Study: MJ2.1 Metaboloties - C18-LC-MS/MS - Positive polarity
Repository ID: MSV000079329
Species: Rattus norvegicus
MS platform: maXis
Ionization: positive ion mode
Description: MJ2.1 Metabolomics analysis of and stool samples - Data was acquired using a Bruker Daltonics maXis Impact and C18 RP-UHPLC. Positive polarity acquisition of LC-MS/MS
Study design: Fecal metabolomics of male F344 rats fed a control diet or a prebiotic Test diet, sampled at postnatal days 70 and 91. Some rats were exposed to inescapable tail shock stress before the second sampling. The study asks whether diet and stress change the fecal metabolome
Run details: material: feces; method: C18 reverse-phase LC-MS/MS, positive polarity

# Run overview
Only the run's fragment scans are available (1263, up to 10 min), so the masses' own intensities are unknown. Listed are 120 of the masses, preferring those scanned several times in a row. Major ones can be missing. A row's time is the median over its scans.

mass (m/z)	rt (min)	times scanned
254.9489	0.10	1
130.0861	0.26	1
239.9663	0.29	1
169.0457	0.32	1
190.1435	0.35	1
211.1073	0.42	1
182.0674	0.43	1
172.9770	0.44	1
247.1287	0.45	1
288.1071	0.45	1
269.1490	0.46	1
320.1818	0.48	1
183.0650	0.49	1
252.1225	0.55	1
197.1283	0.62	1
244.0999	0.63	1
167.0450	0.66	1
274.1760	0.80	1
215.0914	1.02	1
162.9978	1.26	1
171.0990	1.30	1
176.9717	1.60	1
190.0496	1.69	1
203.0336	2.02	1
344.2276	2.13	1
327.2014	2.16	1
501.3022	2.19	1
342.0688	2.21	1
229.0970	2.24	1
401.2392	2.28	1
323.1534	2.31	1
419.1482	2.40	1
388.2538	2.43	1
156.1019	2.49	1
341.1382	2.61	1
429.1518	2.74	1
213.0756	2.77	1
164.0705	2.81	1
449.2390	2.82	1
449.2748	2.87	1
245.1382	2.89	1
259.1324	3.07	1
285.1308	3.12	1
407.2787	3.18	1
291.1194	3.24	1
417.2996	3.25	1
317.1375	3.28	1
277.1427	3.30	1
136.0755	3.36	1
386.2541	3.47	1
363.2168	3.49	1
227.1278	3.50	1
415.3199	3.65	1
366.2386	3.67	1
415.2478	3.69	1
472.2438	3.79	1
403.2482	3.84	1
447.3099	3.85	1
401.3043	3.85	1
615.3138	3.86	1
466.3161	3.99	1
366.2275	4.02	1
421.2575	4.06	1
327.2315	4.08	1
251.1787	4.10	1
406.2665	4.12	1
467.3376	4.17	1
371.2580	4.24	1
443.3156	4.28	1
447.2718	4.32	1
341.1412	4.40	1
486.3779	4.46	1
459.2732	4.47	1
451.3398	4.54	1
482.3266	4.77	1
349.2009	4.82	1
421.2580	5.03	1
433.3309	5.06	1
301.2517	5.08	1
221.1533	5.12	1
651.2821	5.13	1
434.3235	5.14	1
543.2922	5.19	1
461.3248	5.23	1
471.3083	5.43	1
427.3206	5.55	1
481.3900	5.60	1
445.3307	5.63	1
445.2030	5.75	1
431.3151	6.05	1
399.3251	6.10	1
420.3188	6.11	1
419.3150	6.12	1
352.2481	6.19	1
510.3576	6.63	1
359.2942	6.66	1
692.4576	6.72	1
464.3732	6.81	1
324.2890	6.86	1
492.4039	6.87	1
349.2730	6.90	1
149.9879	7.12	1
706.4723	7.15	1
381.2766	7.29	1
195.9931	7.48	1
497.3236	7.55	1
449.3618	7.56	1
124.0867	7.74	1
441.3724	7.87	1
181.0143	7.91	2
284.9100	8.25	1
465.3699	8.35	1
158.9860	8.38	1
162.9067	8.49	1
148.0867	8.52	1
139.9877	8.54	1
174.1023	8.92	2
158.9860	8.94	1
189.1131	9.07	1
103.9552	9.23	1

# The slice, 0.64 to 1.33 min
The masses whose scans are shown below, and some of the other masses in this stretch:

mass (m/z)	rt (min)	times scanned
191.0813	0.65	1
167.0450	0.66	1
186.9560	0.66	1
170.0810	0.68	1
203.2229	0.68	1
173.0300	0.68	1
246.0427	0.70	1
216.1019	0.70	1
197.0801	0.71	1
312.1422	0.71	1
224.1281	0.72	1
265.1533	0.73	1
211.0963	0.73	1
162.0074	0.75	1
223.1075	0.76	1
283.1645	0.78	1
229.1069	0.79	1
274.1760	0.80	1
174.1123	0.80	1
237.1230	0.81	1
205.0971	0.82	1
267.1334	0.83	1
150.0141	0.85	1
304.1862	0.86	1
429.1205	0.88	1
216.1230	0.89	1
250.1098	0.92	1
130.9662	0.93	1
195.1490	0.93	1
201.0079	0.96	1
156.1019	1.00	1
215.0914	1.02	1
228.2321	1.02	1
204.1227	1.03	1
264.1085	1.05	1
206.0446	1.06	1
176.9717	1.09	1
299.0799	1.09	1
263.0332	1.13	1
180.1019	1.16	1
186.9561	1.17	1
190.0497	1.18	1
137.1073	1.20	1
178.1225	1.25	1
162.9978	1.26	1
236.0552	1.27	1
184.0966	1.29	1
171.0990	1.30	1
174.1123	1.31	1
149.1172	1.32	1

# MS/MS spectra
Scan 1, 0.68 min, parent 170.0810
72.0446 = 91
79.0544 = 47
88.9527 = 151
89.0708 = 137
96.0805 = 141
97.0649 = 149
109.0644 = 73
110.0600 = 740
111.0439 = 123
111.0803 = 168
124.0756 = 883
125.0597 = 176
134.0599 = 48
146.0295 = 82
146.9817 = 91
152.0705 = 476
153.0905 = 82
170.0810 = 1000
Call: Composition C8H12NO3+; not identified further. Confidence 1.00.
Peak assignments:
  170.0810 = precursor
  152.0705 = C8H10NO2+ loss of H2O
  134.0599 = C8H8NO+ loss of 2 H2O
  125.0597 = C7H9O2+ loss of CH3NO
  124.0756 = C7H10NO+ loss of CH2O2
  111.0803 = C7H11O+ loss of CHNO2
  111.0439 = C6H7O2+ loss of C2H5NO
  110.0600 = C6H8NO+ loss of C2H4O2
  109.0644 = C7H9O+ loss of CH3NO2
  97.0649 = C6H9O+ loss of C2H3NO2
  96.0805 = C6H10N+ loss of C2H2O3
  79.0544 = C6H7+ loss of C2H5NO3
  72.0446 = C3H6NO+ loss of C5H6O2

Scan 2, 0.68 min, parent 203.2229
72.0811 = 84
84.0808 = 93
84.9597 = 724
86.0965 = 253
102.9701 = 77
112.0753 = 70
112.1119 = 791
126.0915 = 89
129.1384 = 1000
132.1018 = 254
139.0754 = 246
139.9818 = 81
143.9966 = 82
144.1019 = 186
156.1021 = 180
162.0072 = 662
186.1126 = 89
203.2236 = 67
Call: [M+H]+ of C10H26N4; best candidate, uncertain: Spermine, NCCCNCCCCNCCCN. Much of the strong signal is not assigned to this ion.

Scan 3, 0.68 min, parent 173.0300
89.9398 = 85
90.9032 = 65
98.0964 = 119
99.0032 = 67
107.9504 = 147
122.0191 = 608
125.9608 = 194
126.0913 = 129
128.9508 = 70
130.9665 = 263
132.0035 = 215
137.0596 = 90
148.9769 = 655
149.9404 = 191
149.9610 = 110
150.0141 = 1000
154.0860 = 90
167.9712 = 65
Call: Reads as inorganic or metal-containing ion. Confidence 0.80.

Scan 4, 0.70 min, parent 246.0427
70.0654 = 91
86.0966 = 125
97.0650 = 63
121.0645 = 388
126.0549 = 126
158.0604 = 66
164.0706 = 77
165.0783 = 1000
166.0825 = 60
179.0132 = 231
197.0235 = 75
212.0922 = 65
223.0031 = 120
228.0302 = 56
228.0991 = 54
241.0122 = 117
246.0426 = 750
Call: Ranked ion formulas (unconfirmed): C9H12NO5S+, score 0.79. If right, neutral C9H11NO5S, [M+H]+. If C9H12NO5S+: assigned ions: 164.0706 C9H10NO2+, 126.0549 C6H8NO2+, 121.0645 C8H9O+, 97.0650 C6H9O+, 70.0654 C4H8N+. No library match.

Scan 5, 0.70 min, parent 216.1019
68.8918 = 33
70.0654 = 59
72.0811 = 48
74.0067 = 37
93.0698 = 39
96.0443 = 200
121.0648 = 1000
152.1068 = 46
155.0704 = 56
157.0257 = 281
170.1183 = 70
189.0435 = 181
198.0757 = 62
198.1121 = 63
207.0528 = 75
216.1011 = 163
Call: Ion formula probably C13H14NO2+. The call may need more than this one scan. Confidence 0.73.
Peak assignments:
  216.1011 = precursor
  121.0648 = C8H9O+ loss of C5H5NO
  96.0443 = C5H6NO+ loss of C8H8O
  70.0654 = C4H8N+ loss of C9H6O2

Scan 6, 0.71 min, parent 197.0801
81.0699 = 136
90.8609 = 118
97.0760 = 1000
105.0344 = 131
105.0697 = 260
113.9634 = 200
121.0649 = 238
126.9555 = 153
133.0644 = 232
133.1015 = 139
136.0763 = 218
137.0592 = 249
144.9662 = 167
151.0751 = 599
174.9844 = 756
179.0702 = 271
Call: Ion formula probably C10H13O4+.

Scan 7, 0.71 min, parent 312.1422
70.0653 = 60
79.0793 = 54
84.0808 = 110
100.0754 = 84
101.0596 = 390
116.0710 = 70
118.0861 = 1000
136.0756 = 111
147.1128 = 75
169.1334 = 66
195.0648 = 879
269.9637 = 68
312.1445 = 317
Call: Ion formula probably C15H22NO6+. Confidence 0.66.
Peak assignments:
  312.1445 = precursor
  195.0648 = C10H11O4+ loss of C5H11NO2
  136.0756 = C8H10NO+ loss of C7H12O5
  118.0861 = C5H12NO2+ loss of C10H10O4
  116.0710 = C5H10NO2+ loss of C10H12O4
  101.0596 = C5H9O2+
  100.0754 = C5H10NO+
  84.0808 = C5H10N+
  70.0653 = C4H8N+

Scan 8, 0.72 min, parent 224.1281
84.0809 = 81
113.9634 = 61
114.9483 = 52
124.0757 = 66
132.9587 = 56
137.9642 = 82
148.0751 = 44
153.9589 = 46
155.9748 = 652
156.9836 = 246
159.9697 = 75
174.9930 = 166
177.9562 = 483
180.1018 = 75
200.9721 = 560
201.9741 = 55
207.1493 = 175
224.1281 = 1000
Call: Ion formula probably C12H18NO3+. Another ion of the same compound would help confirm this. Much of the strong signal is not assigned to this ion.

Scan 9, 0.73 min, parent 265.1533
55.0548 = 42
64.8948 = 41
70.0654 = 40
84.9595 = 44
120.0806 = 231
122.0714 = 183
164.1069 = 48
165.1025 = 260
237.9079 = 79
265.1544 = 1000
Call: Ion formula probably C14H21N2O3+. A better scan would help confirm this. Confidence 0.68.
Peak assignments:
  265.1544 = precursor
  165.1025 = C9H13N2O+ loss of C5H8O2
  164.1069 = C10H14NO+ loss of C4H7NO2
  120.0806 = C8H10N+ loss of C6H11NO3
  70.0654 = C4H8N+ loss of C10H13NO3
  55.0548 = C4H7+

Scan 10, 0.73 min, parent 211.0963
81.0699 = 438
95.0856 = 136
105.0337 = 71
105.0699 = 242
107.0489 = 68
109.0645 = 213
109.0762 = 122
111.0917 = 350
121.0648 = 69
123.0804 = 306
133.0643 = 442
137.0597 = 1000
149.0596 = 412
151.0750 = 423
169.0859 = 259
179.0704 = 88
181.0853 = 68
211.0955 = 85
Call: Composition C11H15O4+; not identified further. Confidence 1.00.
Peak assignments:
  211.0955 = precursor
  181.0853 = C10H13O3+ loss of CH2O
  179.0704 = C10H11O3+ loss of CH4O
  169.0859 = C9H13O3+ loss of C2H2O
  151.0750 = C9H11O2+ loss of C2H4O2
  149.0596 = C9H9O2+ loss of C2H6O2
  137.0597 = C8H9O2+ loss of C3H6O2
  133.0643 = C9H9O+ loss of C2H6O3
  123.0804 = C8H11O+ loss of C3H4O3
  121.0648 = C8H9O+ loss of C3H6O3
  109.0645 = C7H9O+ loss of C4H6O3
  107.0489 = C7H7O+ loss of C4H8O3
  105.0699 = C8H9+ loss of C3H6O4
  105.0337 = C7H5O+ loss of C4H10O3
  95.0856 = C7H11+ loss of C4H4O4
  81.0699 = C6H9+ loss of C5H6O4

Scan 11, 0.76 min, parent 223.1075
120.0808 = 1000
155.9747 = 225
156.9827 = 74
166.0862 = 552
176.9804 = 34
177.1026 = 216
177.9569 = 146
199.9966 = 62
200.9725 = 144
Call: Likely Glycyl-phenylalanine, NCC(=O)NC(Cc1ccccc1)C(=O)O or a close isomer (C11H14N2O3, [M+H]+). Confidence 0.88. Class: Carboxylic acids and derivatives.
Peak assignments:
  177.1026 = C10H13N2O+ loss of CH2O2
  166.0862 = C9H12NO2+ loss of C2H3NO
  120.0808 = C8H10N+ loss of C3H5NO3

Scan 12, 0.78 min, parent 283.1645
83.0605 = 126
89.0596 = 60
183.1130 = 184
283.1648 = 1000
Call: Ion formula probably C14H23N2O4+. A better scan would help confirm this. Confidence 0.72.
Peak assignments:
  283.1648 = precursor
  183.1130 = C9H15N2O2+ loss of C5H8O2
  83.0605 = C4H7N2+

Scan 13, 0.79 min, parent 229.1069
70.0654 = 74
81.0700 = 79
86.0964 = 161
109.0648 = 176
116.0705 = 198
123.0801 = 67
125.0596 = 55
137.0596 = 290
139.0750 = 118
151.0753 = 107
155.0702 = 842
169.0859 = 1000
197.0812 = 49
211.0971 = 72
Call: Mass differences fit C2H4O2 to 169.0859. Small ions: 155.0702 C8H11O3+, 125.0596 C7H9O2+, 123.0801 C8H11O+, 109.0648 C7H9O+, 86.0964 C5H12N+, 81.0700 C6H9+, 70.0654 C4H8N+. No formula scored well. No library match.

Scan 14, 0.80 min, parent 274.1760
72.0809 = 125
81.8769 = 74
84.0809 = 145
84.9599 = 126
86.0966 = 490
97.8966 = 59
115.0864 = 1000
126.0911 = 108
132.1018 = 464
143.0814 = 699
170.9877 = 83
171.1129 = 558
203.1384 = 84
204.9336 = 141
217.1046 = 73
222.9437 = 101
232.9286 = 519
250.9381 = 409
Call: Ion C12H24N3O4+, likely [M+H]+ of C12H23N3O4; structure open. Confidence 0.95.
Peak assignments:
  203.1384 = C9H19N2O3+ loss of C3H5NO
  171.1129 = C8H15N2O2+ loss of C4H9NO2
  143.0814 = C6H11N2O2+ loss of C6H13NO2
  132.1018 = C6H14NO2+ loss of C6H10N2O2
  126.0911 = C7H12NO+ loss of C5H12N2O3
  115.0864 = C5H11N2O+ loss of C7H13NO3
  86.0966 = C5H12N+ loss of C7H12N2O4
  84.0809 = C5H10N+ loss of C7H14N2O4
  72.0809 = C4H10N+

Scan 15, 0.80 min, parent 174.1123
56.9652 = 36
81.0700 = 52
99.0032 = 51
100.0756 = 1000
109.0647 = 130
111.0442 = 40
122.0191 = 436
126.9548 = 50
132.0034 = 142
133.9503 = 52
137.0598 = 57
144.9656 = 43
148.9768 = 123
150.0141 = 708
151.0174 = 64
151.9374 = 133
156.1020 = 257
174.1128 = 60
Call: Ion C8H16NO3+, likely [M+H]+ of C8H15NO3; structure open. Much of the strong signal is not assigned to this ion.

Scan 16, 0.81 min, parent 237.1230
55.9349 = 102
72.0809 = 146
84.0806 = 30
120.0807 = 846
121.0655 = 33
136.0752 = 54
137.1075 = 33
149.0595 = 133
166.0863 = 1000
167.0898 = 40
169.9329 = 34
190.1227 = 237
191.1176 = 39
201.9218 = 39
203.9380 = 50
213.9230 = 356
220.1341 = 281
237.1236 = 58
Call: Ion C12H17N2O3+, likely [M+H]+ of C12H16N2O3; structure open. Confidence 0.95. Class: Carboxylic acids and derivatives.
Chance of each structure for C12H16N2O3 [M+H]+:
  Ala-phe, CC(N)C(=O)NC(Cc1ccccc1)C(=O)O: 0.16
  beta-Ala-Phe, NCCC(=O)NC(Cc1ccccc1)C(=O)O: 0.10
  2-[[2-(methylamino)acetyl]amino]-3-phenylpropanoic acid, CNCC(=O)NC(Cc1ccccc1)C(=O)O (in silico): 0.03
  not listed: 0.71
Peak assignments:
  237.1236 = precursor
  166.0863 = C9H12NO2+ loss of C3H5NO
  149.0595 = C9H9O2+ loss of C3H8N2O
  136.0752 = C8H10NO+ loss of C4H7NO2
  120.0807 = C8H10N+ loss of C4H7NO3
  72.0809 = C4H10N+ loss of C8H7NO3

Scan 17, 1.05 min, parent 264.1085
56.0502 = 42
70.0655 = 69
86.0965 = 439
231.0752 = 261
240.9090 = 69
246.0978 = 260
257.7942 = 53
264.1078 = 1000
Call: Mass differences fit H2O to 246.0978. Small ions: 86.0965 C5H12N+, 70.0655 C4H8N+. Ranked ion formulas (unconfirmed): C11H22NO2S2+, score 0.08. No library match.

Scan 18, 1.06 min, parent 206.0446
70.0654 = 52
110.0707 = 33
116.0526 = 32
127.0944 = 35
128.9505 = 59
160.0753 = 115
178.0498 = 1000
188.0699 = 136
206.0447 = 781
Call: Ion C10H8NO4+, likely [M+H]+ of C10H7NO4; structure open. A better scan would help confirm this. Confidence 0.92.
Chance of each structure for C10H7NO4 [M+H]+:
  xanthurenic acid, O=C(O)c1cc(O)c2cccc(O)c2n1: 0.23
  6-hydroxykynurenic acid, O=C(O)c1cc(=O)c2cc(O)ccc2[nH]1: 0.04
  not listed: 0.73
Peak assignments:
  206.0447 = precursor
  178.0498 = C9H8NO3+ loss of CO

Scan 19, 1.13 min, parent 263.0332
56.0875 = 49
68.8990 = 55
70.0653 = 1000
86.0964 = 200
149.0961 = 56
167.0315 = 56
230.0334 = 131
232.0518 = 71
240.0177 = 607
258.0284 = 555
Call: Small ions: 70.0653 C4H8N+. No formula scored well. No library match.

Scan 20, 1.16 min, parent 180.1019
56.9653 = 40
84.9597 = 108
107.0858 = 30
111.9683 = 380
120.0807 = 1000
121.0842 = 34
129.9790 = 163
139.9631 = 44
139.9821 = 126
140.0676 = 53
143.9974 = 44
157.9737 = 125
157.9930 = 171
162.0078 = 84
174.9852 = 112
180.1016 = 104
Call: [M+H]+ of C10H13NO2, probably Methyl l-phenylalaninate, COC(=O)C(N)Cc1ccccc1. Much of the strong signal is not assigned to this ion.

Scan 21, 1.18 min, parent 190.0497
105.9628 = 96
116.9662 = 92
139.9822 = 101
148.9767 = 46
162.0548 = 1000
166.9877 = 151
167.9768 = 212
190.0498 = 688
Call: [M+H]+ of C10H7NO3; best candidate, uncertain: Kynurenic acid, O=C(O)c1cc(=O)c2ccccc2[nH]1. Confidence 0.54. Class: Quinolines and derivatives.
Chance of each structure for C10H7NO3 [M+H]+:
  Kynurenic acid, O=C(O)c1cc(=O)c2ccccc2[nH]1: 0.54
  not listed: 0.46
Peak assignments:
  190.0498 = precursor
  162.0548 = C9H8NO2+ loss of CO

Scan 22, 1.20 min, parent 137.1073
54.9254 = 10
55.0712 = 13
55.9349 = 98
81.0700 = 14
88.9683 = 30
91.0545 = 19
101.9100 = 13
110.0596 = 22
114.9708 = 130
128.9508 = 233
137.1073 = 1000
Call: Ion formula probably C8H13N2+. The call may need more than this one scan.

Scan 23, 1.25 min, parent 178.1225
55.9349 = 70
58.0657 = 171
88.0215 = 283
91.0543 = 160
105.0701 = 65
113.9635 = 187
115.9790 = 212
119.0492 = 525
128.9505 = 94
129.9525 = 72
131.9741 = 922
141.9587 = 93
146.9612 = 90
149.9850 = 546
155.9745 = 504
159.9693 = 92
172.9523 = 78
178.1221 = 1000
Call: Composition C11H16NO+; not identified further. Much of the strong signal is not assigned to this ion.

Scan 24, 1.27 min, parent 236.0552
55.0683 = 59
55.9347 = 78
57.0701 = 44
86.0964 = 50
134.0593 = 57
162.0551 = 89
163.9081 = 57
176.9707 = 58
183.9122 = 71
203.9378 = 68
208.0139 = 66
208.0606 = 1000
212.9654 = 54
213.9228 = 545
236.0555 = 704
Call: Ion formula probably C11H10NO5+. The call may need more than this one scan. Confidence 0.80.
Peak assignments:
  236.0555 = precursor
  208.0606 = C10H10NO4+ loss of CO
  162.0551 = C9H8NO2+ loss of C2H2O3
  134.0593 = C8H8NO+ loss of C3H2O4

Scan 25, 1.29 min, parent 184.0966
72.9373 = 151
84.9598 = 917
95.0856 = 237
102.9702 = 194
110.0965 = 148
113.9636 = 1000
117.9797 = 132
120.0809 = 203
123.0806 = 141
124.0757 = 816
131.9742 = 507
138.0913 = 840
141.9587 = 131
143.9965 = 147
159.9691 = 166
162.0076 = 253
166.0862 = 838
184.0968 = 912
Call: Ion C9H14NO3+, likely [M+H]+ of C9H13NO3; structure open.

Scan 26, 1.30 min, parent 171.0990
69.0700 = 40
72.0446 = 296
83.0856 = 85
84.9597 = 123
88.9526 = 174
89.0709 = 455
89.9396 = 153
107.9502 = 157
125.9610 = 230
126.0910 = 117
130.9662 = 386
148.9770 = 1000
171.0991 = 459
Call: Composition C7H16NaO3+; not identified further. Another ion of the same compound would help confirm this. Much of the strong signal is not assigned to this ion.

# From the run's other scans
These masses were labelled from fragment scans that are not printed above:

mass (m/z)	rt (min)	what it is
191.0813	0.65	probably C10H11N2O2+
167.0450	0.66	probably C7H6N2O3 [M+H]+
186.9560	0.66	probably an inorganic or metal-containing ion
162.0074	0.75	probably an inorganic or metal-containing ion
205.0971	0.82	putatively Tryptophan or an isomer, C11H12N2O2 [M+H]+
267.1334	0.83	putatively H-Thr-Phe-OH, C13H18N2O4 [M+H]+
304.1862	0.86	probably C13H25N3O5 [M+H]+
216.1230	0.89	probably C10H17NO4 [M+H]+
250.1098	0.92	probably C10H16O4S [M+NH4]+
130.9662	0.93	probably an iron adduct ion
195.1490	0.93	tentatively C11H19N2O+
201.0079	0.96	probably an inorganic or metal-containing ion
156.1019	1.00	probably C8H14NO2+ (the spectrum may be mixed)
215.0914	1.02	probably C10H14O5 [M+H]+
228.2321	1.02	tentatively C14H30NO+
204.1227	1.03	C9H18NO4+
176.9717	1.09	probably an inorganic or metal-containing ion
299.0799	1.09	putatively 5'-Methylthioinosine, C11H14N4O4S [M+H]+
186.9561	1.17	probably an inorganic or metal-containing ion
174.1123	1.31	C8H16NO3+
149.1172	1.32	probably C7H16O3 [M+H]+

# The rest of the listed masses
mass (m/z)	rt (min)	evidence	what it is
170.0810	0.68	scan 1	C8H12NO3+
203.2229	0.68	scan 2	tentatively Spermine, C10H26N4 [M+H]+ (the spectrum may be mixed)
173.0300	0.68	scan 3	probably an inorganic or metal-containing ion
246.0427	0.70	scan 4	unknown
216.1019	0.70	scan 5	tentatively C13H14NO2+
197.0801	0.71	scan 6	tentatively C10H13O4+
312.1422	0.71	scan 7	tentatively C15H22NO6+
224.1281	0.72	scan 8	tentatively C12H18NO3+ (the spectrum may be mixed)
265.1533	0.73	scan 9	tentatively C14H21N2O3+
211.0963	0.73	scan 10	C11H15O4+
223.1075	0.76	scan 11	likely Glycyl-phenylalanine or an isomer, C11H14N2O3 [M+H]+
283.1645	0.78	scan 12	tentatively C14H23N2O4+
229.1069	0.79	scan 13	unknown
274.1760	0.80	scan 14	probably C12H23N3O4 [M+H]+
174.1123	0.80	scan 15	probably C8H15NO3 [M+H]+ (the spectrum may be mixed)
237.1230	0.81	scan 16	probably C12H16N2O3 [M+H]+
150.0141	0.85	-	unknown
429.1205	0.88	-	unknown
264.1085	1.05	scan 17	unknown
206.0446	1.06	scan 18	probably C10H7NO4 [M+H]+
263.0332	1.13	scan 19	unknown
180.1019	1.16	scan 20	likely Methyl l-phenylalaninate, C10H13NO2 [M+H]+ (the spectrum may be mixed)
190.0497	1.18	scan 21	tentatively Kynurenic acid, C10H7NO3 [M+H]+
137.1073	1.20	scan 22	tentatively C8H13N2+
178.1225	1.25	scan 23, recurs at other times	probably C11H16NO+ (the spectrum may be mixed) (perhaps background, or a peak's tail)
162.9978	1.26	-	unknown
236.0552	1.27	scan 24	tentatively C11H10NO5+
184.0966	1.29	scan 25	probably C9H13NO3 [M+H]+
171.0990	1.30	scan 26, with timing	probably [M+Na]+ of the molecule that gives 149.1172 (C7H16O3)

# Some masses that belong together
- At 1.32 min, 2 masses probably come from one molecule, C7H16O3: 149.1172 [M+H]+ and 171.0990 [M+Na]+.